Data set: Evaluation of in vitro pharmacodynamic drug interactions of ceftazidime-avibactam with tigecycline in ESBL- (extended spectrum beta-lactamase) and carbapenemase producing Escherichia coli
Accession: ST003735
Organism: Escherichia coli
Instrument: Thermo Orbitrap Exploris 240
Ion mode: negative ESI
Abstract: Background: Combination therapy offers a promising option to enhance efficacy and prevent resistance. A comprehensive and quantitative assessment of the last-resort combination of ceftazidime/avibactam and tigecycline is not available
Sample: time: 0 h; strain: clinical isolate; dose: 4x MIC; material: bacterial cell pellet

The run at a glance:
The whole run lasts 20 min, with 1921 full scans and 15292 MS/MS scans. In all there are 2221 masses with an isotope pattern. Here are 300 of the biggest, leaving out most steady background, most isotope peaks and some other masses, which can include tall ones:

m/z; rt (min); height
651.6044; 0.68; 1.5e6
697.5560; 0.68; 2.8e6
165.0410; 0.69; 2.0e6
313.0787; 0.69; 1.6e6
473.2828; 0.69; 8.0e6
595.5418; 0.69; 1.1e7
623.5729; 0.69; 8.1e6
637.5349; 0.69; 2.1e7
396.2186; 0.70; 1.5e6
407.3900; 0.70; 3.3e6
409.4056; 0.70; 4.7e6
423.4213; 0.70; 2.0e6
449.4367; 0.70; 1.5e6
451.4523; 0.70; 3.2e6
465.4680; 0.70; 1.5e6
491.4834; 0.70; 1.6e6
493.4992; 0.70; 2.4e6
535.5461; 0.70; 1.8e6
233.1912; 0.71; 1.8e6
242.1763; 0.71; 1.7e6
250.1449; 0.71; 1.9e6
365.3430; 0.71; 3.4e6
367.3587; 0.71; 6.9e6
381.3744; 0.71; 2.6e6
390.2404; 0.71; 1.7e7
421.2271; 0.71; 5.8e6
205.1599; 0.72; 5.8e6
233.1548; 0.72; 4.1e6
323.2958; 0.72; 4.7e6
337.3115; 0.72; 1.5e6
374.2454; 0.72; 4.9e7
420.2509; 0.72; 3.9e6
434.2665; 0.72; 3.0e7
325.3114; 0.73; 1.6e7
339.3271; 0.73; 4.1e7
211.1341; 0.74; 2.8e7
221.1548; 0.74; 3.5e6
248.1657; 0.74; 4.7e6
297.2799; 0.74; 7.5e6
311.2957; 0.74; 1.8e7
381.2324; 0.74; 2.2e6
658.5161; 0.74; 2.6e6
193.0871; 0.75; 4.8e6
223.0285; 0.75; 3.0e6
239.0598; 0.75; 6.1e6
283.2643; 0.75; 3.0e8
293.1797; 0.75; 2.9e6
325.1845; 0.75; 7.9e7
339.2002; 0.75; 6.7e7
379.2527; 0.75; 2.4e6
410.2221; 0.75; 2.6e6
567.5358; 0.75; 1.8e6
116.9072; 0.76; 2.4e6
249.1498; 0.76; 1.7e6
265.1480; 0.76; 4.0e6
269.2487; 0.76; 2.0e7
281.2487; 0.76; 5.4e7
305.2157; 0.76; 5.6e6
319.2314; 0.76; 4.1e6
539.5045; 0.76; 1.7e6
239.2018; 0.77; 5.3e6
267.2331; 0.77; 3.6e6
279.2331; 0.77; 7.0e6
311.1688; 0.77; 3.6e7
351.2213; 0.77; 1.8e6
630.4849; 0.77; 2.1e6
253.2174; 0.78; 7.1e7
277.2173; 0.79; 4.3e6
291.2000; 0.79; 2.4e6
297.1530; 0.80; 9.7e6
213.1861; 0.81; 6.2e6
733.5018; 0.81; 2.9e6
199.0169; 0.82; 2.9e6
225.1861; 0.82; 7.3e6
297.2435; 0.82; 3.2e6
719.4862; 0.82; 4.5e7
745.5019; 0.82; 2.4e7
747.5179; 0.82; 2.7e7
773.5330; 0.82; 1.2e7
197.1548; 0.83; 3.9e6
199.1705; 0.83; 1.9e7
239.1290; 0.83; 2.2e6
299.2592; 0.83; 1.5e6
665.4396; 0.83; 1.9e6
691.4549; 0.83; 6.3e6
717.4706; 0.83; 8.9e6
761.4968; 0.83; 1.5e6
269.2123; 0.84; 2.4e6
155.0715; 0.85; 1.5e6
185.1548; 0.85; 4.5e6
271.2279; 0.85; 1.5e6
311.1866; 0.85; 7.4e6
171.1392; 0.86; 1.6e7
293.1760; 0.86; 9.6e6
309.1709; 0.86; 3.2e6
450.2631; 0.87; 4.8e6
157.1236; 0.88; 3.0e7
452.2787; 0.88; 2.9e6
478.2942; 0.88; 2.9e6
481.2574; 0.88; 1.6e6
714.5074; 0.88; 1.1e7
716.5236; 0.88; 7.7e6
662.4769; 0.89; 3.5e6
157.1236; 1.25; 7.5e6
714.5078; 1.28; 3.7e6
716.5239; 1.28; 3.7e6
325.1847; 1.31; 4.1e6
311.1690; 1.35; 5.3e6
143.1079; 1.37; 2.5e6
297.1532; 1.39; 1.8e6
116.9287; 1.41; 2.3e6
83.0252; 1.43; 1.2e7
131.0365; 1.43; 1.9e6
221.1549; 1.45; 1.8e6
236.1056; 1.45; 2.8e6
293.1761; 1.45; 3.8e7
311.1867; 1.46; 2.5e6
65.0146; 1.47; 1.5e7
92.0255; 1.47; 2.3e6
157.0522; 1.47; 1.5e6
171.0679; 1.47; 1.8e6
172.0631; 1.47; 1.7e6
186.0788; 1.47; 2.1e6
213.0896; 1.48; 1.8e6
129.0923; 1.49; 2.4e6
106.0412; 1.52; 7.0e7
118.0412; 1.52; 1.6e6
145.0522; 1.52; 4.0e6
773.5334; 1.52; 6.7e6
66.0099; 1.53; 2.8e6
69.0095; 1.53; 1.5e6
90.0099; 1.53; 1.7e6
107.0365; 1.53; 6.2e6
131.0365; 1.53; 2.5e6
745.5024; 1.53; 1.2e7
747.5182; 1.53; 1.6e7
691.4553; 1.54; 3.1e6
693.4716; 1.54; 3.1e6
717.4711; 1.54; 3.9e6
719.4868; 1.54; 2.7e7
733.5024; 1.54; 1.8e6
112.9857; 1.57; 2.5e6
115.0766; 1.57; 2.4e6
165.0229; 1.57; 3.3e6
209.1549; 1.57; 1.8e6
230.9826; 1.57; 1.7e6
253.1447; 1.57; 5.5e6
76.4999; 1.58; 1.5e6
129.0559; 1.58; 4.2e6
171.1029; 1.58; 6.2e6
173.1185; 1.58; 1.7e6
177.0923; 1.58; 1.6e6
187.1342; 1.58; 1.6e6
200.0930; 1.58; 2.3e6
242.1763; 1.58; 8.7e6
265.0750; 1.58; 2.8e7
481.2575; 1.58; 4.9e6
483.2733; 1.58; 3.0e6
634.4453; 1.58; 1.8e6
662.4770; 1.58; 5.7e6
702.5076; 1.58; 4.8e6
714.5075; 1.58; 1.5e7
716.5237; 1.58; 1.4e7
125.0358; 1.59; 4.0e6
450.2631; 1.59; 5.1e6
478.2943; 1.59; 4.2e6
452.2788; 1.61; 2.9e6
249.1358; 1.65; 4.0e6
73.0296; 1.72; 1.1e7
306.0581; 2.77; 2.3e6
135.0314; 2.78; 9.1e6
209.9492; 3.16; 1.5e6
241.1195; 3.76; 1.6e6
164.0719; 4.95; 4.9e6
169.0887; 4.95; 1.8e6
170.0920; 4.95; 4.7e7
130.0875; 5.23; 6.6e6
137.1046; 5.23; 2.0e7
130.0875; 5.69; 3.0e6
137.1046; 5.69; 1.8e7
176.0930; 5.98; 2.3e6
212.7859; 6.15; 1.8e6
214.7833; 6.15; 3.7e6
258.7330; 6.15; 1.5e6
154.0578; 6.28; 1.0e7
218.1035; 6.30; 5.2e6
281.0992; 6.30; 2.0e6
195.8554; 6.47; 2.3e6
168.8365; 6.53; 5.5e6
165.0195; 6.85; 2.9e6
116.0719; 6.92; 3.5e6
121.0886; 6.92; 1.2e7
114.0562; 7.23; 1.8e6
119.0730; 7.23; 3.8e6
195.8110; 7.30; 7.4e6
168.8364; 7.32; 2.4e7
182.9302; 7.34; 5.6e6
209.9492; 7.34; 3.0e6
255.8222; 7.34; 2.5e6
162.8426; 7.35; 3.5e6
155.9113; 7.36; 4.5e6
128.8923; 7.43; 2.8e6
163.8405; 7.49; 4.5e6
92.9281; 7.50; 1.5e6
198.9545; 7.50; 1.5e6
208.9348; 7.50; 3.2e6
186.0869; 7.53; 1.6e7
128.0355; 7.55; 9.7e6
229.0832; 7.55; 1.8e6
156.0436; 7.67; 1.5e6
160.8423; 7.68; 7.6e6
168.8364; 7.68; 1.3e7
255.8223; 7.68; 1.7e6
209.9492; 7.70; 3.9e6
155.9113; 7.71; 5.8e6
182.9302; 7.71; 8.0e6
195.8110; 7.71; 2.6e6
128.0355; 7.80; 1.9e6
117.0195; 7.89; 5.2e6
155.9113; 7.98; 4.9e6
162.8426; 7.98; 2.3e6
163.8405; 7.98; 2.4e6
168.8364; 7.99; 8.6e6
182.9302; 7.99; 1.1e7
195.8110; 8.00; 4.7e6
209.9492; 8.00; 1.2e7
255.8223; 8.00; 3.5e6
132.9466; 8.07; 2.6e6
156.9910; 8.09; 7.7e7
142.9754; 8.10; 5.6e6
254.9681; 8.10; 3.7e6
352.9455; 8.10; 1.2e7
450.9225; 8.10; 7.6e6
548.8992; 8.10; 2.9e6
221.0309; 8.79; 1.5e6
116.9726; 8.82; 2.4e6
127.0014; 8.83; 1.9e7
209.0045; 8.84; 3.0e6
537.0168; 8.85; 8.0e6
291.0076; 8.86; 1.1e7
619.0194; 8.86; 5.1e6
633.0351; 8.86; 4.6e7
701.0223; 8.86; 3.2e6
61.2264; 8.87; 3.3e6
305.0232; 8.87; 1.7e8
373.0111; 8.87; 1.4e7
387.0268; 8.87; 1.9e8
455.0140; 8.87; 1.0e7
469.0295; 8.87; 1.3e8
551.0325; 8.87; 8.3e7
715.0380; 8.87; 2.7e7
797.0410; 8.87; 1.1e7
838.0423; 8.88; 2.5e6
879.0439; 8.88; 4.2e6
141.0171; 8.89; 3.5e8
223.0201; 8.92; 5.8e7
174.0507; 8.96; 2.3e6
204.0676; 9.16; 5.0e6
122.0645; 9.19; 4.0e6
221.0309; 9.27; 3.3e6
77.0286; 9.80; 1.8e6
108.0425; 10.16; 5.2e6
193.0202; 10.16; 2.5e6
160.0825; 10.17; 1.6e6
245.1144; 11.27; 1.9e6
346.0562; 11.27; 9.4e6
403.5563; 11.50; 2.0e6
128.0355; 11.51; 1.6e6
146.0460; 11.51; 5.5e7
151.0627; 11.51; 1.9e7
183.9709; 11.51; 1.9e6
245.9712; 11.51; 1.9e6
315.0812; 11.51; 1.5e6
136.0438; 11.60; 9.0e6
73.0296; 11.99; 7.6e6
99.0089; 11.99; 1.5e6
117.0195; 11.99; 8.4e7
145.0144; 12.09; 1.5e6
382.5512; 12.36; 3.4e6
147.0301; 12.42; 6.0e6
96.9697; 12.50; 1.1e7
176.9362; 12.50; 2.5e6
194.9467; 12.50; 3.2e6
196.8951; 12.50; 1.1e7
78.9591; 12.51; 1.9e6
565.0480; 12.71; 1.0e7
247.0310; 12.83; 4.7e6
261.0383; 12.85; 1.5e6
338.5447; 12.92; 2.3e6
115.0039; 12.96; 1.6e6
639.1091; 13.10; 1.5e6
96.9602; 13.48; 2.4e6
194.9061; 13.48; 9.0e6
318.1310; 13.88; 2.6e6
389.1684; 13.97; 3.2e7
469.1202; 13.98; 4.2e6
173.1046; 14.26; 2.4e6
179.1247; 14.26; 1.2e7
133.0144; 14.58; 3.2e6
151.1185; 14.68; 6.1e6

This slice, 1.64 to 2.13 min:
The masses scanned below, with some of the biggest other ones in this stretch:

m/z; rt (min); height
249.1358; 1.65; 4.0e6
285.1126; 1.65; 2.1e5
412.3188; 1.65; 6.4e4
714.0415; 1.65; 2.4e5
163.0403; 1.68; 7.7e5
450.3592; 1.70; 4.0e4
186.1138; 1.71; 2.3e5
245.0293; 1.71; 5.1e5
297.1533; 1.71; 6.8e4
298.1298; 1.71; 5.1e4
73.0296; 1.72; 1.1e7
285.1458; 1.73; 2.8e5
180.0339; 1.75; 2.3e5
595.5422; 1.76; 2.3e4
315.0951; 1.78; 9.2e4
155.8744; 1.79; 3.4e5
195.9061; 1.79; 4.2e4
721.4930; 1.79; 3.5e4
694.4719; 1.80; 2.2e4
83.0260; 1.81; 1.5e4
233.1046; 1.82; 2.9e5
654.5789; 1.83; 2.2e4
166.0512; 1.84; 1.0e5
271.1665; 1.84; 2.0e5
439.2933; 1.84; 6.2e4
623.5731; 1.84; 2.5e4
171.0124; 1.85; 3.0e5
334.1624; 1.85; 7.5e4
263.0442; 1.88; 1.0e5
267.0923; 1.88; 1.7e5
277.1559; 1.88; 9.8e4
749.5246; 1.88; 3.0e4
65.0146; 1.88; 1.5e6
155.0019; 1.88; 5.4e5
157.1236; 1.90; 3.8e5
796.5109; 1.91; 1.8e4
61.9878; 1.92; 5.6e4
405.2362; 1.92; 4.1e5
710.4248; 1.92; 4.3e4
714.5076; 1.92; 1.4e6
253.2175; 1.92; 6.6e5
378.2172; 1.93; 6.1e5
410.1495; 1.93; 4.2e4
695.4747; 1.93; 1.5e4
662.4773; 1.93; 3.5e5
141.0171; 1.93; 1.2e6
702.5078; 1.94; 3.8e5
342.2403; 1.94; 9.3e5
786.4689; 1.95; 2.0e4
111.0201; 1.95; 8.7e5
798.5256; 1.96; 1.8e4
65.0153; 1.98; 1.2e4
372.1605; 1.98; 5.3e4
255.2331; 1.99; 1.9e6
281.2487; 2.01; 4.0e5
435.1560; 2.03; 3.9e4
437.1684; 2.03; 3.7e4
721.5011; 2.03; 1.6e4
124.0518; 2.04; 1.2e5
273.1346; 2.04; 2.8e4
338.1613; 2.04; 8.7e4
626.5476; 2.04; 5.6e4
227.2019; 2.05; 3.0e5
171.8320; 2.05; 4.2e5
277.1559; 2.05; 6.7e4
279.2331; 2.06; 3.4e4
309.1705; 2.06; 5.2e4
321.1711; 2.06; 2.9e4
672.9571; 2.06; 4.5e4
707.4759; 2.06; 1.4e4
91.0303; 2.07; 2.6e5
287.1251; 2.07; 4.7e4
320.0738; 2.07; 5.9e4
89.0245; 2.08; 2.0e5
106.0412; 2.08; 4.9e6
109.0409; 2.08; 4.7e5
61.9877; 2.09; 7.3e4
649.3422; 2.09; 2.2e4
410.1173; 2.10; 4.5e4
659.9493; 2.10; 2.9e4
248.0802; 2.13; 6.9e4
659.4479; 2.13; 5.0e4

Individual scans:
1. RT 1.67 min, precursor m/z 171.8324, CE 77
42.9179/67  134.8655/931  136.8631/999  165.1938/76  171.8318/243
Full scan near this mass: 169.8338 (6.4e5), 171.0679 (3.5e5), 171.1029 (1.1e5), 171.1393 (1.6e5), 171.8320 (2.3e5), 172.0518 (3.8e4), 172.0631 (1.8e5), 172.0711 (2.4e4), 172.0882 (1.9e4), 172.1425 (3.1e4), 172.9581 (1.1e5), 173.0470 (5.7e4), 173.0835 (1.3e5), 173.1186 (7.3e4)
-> Reads as inorganic or metal-containing ion. (p = 0.65) The spectrum may be mixed.

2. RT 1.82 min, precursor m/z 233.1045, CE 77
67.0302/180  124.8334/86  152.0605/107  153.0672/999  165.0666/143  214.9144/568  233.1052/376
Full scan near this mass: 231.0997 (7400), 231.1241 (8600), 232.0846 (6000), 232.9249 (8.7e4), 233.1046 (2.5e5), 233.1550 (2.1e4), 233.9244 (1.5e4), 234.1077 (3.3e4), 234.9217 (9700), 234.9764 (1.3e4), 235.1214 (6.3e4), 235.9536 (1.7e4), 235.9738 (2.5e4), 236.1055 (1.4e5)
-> The ion is C11H13N4O2-. (p = 1.00).
Annotated peaks: 67.0302 = C3H3N2-; 153.0672 = C7H9N2O2- (C4H4N2 lost); 165.0666 = C8H9N2O2- (C3H4N2 lost); 233.1052 = precursor

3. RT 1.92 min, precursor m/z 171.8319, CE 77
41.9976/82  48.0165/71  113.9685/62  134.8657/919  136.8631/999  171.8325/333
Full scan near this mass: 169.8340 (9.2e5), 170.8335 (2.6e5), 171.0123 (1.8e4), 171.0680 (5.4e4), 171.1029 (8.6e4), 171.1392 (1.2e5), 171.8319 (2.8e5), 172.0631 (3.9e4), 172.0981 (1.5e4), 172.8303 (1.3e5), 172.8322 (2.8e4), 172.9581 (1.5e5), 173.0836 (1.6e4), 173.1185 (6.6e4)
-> Reads as inorganic or metal-containing ion. A better scan would help confirm this. (p = 0.78)

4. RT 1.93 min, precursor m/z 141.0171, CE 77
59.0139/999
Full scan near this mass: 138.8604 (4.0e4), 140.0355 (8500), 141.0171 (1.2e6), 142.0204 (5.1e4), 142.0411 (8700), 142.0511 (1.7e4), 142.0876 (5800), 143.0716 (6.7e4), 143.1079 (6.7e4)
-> Tentative composition C4H6NaO4-. Another ion of the same compound would help confirm this. (p = 0.85).
Annotated peaks: 59.0139 = C2H3O2- (C2H3NaO2 lost)

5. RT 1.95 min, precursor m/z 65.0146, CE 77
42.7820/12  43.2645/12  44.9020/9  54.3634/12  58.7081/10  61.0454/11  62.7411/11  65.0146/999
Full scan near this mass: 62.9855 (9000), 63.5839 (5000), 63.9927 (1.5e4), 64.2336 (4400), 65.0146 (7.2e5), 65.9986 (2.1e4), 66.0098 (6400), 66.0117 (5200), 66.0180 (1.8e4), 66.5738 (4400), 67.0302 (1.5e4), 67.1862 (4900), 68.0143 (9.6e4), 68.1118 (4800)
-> The ion is C3HN2-. A better scan would help confirm this.

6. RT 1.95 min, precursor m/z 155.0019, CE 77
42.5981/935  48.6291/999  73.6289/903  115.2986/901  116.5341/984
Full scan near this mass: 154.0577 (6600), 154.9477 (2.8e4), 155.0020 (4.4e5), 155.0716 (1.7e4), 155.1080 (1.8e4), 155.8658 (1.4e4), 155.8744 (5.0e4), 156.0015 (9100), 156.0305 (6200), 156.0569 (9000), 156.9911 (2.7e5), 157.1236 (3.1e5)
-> Tentative composition C3H7O5S-. A better scan would help confirm this. Much of the strong signal is not assigned to this ion.

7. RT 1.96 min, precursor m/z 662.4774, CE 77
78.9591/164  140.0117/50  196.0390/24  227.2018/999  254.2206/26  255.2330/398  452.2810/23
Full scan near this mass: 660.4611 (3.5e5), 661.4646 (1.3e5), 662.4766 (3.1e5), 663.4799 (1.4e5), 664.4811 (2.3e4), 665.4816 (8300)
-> PE 14:0_16:0, C35H70NO8P, [M-H]-; phosphatidylethanolamine by its class-specific fragments.
Annotated peaks: 78.9591 = O3P-; 140.0117 = C2H7NO4P-; 227.2018 = C14H27O2-; 255.2330 = C16H31O2-

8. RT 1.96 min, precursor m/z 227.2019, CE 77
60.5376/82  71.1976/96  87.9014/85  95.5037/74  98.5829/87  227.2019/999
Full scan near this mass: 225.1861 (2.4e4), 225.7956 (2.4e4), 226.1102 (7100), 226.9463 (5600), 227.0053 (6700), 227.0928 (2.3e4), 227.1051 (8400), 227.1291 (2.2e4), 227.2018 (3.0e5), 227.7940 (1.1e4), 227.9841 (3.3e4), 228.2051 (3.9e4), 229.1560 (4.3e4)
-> The ion is C14H27O2-. A better scan would help confirm this.

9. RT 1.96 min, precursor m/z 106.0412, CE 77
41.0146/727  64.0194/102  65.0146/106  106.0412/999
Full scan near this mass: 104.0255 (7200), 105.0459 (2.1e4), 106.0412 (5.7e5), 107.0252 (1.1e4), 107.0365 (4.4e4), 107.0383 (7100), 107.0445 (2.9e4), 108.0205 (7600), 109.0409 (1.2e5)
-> Likely formula C5H5N3 ([M-H]-, ion C5H4N3-). (p = 0.90).
Candidates for C5H5N3 [M-H]-, with the chance of each: 5-ethynyl-1H-imidazol-2-amine, C#Cc1cnc(N)[nH]1: 0.11; CC(CC#N)=NC#N (in silico): 0.04; not listed: 0.85
Annotated peaks: 64.0194 = C4H2N- (CH2N2 lost); 65.0146 = C3HN2- (C2H3N lost); 106.0412 = precursor

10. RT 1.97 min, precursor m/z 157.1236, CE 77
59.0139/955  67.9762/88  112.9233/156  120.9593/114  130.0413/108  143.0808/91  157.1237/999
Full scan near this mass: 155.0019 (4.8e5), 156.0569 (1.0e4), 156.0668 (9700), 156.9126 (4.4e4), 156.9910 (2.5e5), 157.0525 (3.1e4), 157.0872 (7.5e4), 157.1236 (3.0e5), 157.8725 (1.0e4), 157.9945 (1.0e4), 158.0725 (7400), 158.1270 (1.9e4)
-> Likely formula C9H18O2 ([M-H]-, ion C9H17O2-). (p = 0.97).
Candidates for C9H18O2 [M-H]-, with the chance of each: 3,5,5-trimethyl-hexanoic acid, CC(CC(=O)O)CC(C)(C)C: 0.33; Heptyl acetate, CCCCCCCOC(C)=O: 0.03; not listed: 0.64
Annotated peaks: 59.0139 = C2H3O2- (C7H14 lost); 157.1237 = precursor

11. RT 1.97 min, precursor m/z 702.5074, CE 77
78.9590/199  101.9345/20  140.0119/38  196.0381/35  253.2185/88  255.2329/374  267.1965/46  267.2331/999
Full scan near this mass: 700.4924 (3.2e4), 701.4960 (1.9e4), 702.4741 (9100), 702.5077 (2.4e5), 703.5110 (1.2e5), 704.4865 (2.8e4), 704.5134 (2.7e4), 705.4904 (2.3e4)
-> PE 16:0_17:1, C38H74NO8P, [M-H]-; phosphatidylethanolamine by its class-specific fragments.
Annotated peaks: 78.9590 = O3P-; 253.2185 = C16H29O2-; 255.2329 = C16H31O2-; 267.1965 = C16H27O3-; 267.2331 = C17H31O2-

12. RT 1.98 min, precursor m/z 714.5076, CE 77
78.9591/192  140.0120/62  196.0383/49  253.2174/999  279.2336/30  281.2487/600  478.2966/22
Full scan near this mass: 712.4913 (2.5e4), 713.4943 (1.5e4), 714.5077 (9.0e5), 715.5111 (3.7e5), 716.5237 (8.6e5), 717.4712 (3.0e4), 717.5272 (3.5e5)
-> The fragments point to phosphatidylethanolamine: PE 16:1_18:1, C39H74NO8P, [M-H]-.
Annotated peaks: 78.9591 = O3P-; 140.0120 = C2H7NO4P-; 196.0383 = C5H11NO5P-; 253.2174 = C16H29O2-; 281.2487 = C18H33O2-

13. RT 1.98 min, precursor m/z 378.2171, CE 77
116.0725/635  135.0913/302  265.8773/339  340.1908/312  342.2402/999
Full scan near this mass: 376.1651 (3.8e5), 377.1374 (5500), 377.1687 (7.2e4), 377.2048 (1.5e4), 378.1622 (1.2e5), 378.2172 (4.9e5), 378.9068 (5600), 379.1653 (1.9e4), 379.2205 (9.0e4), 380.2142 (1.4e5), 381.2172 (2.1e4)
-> Likely formula C17H33N3O4 ([M+Cl]-, ion C17H33ClN3O4-). A better scan would help confirm this. (p = 0.90).
Annotated peaks: 116.0725 = C5H10NO2-; 342.2402 = C17H32N3O4- (HCl lost)

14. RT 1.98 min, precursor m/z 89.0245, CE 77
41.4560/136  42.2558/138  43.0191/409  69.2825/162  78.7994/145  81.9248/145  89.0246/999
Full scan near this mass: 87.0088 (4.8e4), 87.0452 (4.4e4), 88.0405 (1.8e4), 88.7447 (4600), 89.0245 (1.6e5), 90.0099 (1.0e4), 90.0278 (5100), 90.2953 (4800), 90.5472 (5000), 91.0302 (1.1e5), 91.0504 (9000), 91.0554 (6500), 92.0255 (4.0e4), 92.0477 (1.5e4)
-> The ion is C3H5O3-. A better scan would help confirm this.

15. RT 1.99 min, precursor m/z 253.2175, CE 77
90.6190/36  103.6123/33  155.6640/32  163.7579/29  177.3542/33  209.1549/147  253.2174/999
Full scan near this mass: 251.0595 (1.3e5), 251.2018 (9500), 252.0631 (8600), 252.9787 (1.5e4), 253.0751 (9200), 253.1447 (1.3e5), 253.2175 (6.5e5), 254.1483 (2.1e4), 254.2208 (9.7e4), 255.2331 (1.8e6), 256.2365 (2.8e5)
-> The ion is C16H29O2-. A better scan would help confirm this.

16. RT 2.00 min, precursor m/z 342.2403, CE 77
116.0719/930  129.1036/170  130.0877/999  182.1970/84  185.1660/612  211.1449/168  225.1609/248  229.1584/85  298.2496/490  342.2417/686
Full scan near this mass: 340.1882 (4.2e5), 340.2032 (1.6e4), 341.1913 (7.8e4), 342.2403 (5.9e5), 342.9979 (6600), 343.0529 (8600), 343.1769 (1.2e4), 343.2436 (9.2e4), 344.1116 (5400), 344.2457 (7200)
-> Elutes with scan 13, and the two masses fit one molecule, C17H33N3O4, as [M+Cl]- there and [M-H]- here. That would make the ion C17H32N3O4-.
Annotated peaks: 116.0719 = C5H10NO2-; 129.1036 = C6H13N2O-; 130.0877 = C6H12NO2-; 185.1660 = C10H21N2O-; 211.1449 = C11H19N2O2-; 225.1609 = C12H21N2O2-; 298.2496 = C16H32N3O2- (CO2 lost); 342.2417 = precursor

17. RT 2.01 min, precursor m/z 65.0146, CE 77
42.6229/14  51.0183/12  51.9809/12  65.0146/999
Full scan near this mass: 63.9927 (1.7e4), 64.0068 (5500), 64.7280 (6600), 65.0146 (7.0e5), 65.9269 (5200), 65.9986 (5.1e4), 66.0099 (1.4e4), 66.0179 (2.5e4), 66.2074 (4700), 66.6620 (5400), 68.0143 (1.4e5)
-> The ion is C3HN2-. A better scan would help confirm this.

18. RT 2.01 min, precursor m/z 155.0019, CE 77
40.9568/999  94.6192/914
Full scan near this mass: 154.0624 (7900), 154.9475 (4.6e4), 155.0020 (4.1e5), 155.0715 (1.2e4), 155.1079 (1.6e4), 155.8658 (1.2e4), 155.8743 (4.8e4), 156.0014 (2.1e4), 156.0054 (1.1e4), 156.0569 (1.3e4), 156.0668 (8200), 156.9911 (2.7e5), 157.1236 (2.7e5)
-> Tentative composition C3H7O5S-. A better scan would help confirm this.

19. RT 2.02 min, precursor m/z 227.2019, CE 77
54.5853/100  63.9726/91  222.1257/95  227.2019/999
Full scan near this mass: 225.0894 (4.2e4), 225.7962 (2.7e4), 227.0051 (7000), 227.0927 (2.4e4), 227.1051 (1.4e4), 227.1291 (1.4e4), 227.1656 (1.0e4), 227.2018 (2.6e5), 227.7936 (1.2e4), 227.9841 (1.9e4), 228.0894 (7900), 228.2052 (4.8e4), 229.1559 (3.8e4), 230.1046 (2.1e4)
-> The ion is C14H27O2-. A better scan would help confirm this.

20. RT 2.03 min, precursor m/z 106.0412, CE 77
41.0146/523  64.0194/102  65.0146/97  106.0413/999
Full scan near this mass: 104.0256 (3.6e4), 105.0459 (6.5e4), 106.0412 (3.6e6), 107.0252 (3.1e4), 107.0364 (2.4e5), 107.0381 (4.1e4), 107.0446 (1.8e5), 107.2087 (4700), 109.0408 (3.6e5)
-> Likely formula C5H5N3 ([M-H]-, ion C5H4N3-). (p = 0.90).
Candidates for C5H5N3 [M-H]-, with the chance of each: 5-ethynyl-1H-imidazol-2-amine, C#Cc1cnc(N)[nH]1: 0.11; CC(CC#N)=NC#N (in silico): 0.04; not listed: 0.85
Annotated peaks: 64.0194 = C4H2N- (CH2N2 lost); 65.0146 = C3HN2- (C2H3N lost); 106.0413 = precursor

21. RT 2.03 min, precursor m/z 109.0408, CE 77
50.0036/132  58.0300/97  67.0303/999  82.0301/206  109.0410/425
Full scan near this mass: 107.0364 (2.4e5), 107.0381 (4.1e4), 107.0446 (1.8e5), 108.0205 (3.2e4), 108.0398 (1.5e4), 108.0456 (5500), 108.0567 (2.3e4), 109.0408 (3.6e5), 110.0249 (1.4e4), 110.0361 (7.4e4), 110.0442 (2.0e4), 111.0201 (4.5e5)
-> Likely formula C5H6N2O ([M-H]-, ion C5H5N2O-). (p = 0.99).
Candidates for C5H6N2O [M-H]-, with the chance of each: N-[(Z)-2-cyanoethenyl]acetamide, CC(=O)NC=CC#N: 0.36; N-(1-cyanoethenyl)acetamide, C=C(C#N)NC(C)=O: 0.12; 1-Acetylimidazole, CC(=O)n1ccnc1: 0.04; not listed: 0.48
Annotated peaks: 50.0036 = C3N- (C2H5NO lost); 67.0303 = C3H3N2- (C2H2O lost); 82.0301 = C4H4NO- (HCN lost); 109.0410 = precursor

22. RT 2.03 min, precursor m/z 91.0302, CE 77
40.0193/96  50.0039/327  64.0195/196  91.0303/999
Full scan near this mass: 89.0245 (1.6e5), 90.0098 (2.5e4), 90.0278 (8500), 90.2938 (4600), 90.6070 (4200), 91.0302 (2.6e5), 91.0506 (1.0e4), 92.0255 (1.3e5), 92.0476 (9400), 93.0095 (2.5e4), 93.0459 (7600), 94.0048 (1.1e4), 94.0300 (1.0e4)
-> The ion is C5H3N2-. (p = 1.00).
Annotated peaks: 50.0039 = C3N- (C2H3N lost); 64.0195 = C4H2N- (HCN lost); 91.0303 = precursor

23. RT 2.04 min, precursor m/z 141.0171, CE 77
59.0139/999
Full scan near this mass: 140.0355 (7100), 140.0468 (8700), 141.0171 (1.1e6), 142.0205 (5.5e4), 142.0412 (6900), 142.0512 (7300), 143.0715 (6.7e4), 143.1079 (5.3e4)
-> Tentative composition C4H6NaO4-. Another ion of the same compound would help confirm this. (p = 0.89).
Annotated peaks: 59.0139 = C2H3O2- (C2H3NaO2 lost)

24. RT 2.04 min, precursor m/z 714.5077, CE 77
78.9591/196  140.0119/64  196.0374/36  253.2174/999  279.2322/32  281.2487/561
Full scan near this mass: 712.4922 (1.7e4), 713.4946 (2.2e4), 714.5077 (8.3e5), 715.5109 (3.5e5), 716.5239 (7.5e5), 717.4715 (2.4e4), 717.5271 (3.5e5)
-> PE 16:1_18:1, C39H74NO8P, [M-H]-; phosphatidylethanolamine by its class-specific fragments.
Annotated peaks: 78.9591 = O3P-; 140.0119 = C2H7NO4P-; 253.2174 = C16H29O2-; 281.2487 = C18H33O2-

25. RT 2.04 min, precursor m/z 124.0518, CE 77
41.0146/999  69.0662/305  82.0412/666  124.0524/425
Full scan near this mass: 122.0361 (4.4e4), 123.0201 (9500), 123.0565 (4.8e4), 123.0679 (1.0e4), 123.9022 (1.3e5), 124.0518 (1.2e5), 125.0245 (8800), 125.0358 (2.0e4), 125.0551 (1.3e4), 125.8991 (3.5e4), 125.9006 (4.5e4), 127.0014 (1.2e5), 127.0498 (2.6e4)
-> Likely formula C5H7N3O ([M-H]-, ion C5H6N3O-). (p = 0.98).
Annotated peaks: 82.0412 = C3H4N3- (C2H2O lost); 124.0524 = precursor

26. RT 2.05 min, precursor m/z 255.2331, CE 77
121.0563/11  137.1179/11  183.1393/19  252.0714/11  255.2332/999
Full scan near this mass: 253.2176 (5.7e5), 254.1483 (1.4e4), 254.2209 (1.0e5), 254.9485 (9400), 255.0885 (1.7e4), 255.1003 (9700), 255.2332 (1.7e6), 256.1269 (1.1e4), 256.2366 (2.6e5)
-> The ion is C16H31O2-. May be an in-source fragment.

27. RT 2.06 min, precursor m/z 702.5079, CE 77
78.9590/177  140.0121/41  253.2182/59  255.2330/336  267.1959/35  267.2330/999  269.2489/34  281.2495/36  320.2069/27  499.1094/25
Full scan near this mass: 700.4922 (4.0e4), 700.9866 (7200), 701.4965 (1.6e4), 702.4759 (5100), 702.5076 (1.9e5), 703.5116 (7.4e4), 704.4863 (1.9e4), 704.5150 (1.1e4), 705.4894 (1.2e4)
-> Level 3: PE 16:0_17:1 | C38H74NO8P | [M-H]-.
Annotated peaks: 78.9590 = O3P-; 140.0121 = C2H7NO4P-; 253.2182 = C16H29O2-; 255.2330 = C16H31O2-; 267.2330 = C17H31O2-

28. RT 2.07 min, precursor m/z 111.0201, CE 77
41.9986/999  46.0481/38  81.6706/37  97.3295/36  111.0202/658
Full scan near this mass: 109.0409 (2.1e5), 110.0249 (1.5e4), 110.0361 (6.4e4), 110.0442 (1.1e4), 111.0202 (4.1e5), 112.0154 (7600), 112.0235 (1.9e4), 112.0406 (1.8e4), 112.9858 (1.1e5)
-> The ion is C4H3N2O2-. A better scan would help confirm this. (p = 0.98).
Annotated peaks: 41.9986 = CNO- (C3H3NO lost); 111.0202 = precursor

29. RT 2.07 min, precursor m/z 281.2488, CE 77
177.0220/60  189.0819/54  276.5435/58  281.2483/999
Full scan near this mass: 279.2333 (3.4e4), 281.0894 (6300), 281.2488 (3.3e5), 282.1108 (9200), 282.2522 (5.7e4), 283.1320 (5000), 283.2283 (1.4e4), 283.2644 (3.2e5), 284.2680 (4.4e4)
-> Tentative composition C18H33O2-. A better scan would help confirm this.

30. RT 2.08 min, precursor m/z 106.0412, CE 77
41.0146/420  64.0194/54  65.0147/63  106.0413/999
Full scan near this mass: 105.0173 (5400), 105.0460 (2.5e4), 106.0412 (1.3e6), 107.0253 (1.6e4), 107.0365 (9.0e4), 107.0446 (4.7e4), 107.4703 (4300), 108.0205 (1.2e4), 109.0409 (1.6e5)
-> Likely formula C5H5N3 ([M-H]-, ion C5H4N3-). (p = 0.90).
Candidates for C5H5N3 [M-H]-, with the chance of each: 5-ethynyl-1H-imidazol-2-amine, C#Cc1cnc(N)[nH]1: 0.06; CC(CC#N)=NC#N (in silico): 0.04; not listed: 0.90
Annotated peaks: 64.0194 = C4H2N- (CH2N2 lost); 65.0147 = C3HN2- (C2H3N lost); 106.0413 = precursor

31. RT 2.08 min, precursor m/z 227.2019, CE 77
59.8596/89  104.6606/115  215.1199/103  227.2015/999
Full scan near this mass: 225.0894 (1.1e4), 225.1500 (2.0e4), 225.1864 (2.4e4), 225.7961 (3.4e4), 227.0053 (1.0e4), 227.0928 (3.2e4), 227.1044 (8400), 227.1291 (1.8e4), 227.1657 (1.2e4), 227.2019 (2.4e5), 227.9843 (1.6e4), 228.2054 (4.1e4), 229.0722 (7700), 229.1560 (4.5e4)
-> The ion is C14H27O2-. A better scan would help confirm this.

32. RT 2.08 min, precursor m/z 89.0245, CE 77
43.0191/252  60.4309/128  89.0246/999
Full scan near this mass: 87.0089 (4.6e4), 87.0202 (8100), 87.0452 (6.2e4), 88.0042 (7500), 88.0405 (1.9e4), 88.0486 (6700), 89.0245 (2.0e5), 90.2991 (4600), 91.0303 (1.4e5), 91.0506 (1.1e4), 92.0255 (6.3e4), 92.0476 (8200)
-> The ion is C3H5O3-. A better scan would help confirm this. (p = 0.98).
Annotated peaks: 43.0191 = C2H3O- (CH2O2 lost); 89.0246 = precursor

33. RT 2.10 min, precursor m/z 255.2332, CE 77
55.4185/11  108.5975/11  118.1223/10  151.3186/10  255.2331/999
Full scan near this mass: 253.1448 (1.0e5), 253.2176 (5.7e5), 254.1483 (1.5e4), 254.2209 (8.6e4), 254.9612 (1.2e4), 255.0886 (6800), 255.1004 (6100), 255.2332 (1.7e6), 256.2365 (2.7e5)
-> The ion is C16H31O2-. A better scan would help confirm this.

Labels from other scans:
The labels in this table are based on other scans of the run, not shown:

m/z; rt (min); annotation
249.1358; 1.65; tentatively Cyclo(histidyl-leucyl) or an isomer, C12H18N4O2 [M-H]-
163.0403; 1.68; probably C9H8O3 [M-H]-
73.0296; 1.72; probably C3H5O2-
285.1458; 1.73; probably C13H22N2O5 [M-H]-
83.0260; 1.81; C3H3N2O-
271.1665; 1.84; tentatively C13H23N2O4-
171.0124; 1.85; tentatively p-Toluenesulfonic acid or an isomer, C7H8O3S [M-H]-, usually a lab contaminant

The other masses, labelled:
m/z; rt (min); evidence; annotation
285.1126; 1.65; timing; probably [M+Cl]- of the molecule that gives 249.1358 (tentatively Cyclo(histidyl-leucyl) or an isomer)
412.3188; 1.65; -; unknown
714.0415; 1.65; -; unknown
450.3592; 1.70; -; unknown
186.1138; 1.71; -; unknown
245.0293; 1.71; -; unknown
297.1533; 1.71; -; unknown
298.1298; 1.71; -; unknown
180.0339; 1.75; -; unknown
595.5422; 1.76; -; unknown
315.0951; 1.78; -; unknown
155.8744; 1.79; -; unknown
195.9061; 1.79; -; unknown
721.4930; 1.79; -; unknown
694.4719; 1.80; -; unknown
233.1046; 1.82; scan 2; C11H13N4O2-
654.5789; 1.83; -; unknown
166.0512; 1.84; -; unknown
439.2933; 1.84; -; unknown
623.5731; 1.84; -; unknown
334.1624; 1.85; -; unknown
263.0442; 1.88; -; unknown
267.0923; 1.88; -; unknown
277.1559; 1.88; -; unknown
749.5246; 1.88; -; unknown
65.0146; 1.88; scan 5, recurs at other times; probably C3HN2- (perhaps background, or a peak's tail)
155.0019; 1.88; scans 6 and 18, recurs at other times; tentatively C3H7O5S- (the spectrum may be mixed) (perhaps background, or a peak's tail)
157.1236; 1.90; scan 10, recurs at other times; probably C9H18O2 [M-H]- (perhaps background, or a peak's tail)
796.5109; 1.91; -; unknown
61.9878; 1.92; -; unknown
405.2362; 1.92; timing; probably [M+NO3]- of the molecule that gives 378.2172 (C17H33N3O4)
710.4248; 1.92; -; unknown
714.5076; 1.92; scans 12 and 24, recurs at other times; PE 16:1_18:1, C39H74NO8P [M-H]- (perhaps background, or a peak's tail)
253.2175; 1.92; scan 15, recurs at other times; probably C16H29O2- (perhaps background, or a peak's tail)
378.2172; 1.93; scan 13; probably C17H33N3O4 [M+Cl]-
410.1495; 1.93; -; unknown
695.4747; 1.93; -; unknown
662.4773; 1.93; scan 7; PE 14:0_16:0, C35H70NO8P [M-H]-
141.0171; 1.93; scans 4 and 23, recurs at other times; tentatively C4H6NaO4- (perhaps background, or a peak's tail)
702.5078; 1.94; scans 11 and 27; PE 16:0_17:1, C38H74NO8P [M-H]-
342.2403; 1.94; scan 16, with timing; probably [M-H]- of the molecule that gives 378.2172 (C17H33N3O4)
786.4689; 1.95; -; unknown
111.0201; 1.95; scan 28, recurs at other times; probably C4H3N2O2- (perhaps background, or a peak's tail)
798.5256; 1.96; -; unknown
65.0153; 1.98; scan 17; probably C3HN2-
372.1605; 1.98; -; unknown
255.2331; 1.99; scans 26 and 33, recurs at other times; probably C16H31O2- (perhaps background, or a peak's tail)
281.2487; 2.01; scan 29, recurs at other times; tentatively C18H33O2- (perhaps background, or a peak's tail)
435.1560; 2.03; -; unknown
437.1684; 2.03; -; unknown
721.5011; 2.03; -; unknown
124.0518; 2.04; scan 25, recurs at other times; probably C5H7N3O [M-H]- (perhaps background, or a peak's tail)
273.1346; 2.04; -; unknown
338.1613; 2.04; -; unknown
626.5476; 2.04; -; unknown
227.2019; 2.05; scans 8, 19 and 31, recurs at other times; probably C14H27O2- (perhaps background, or a peak's tail)
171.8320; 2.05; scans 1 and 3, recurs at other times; probably an inorganic or metal-containing ion (perhaps background, or a peak's tail)
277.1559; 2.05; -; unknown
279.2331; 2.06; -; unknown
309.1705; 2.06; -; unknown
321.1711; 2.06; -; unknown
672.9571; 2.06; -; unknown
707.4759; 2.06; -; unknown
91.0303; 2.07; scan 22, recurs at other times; C5H3N2- (perhaps background, or a peak's tail)
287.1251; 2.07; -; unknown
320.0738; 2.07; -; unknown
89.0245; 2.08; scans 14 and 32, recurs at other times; probably C3H5O3- (perhaps background, or a peak's tail)
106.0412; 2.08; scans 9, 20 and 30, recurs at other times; probably C5H5N3 [M-H]- (perhaps background, or a peak's tail)
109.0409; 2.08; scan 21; probably C5H6N2O [M-H]-
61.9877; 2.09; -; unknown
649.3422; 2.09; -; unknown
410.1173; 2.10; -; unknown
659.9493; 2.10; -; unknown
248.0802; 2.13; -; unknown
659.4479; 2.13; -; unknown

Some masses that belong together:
- At 1.65 min, 2 masses probably come from one molecule, tentatively Cyclo(histidyl-leucyl) or an isomer (C12H18N4O2): 249.1358 [M-H]- and 285.1126 [M+Cl]-.
- At 1.93 min, 3 masses probably come from one molecule, C17H33N3O4: 378.2172 [M+Cl]-, 342.2403 [M-H]- and 405.2362 [M+NO3]-.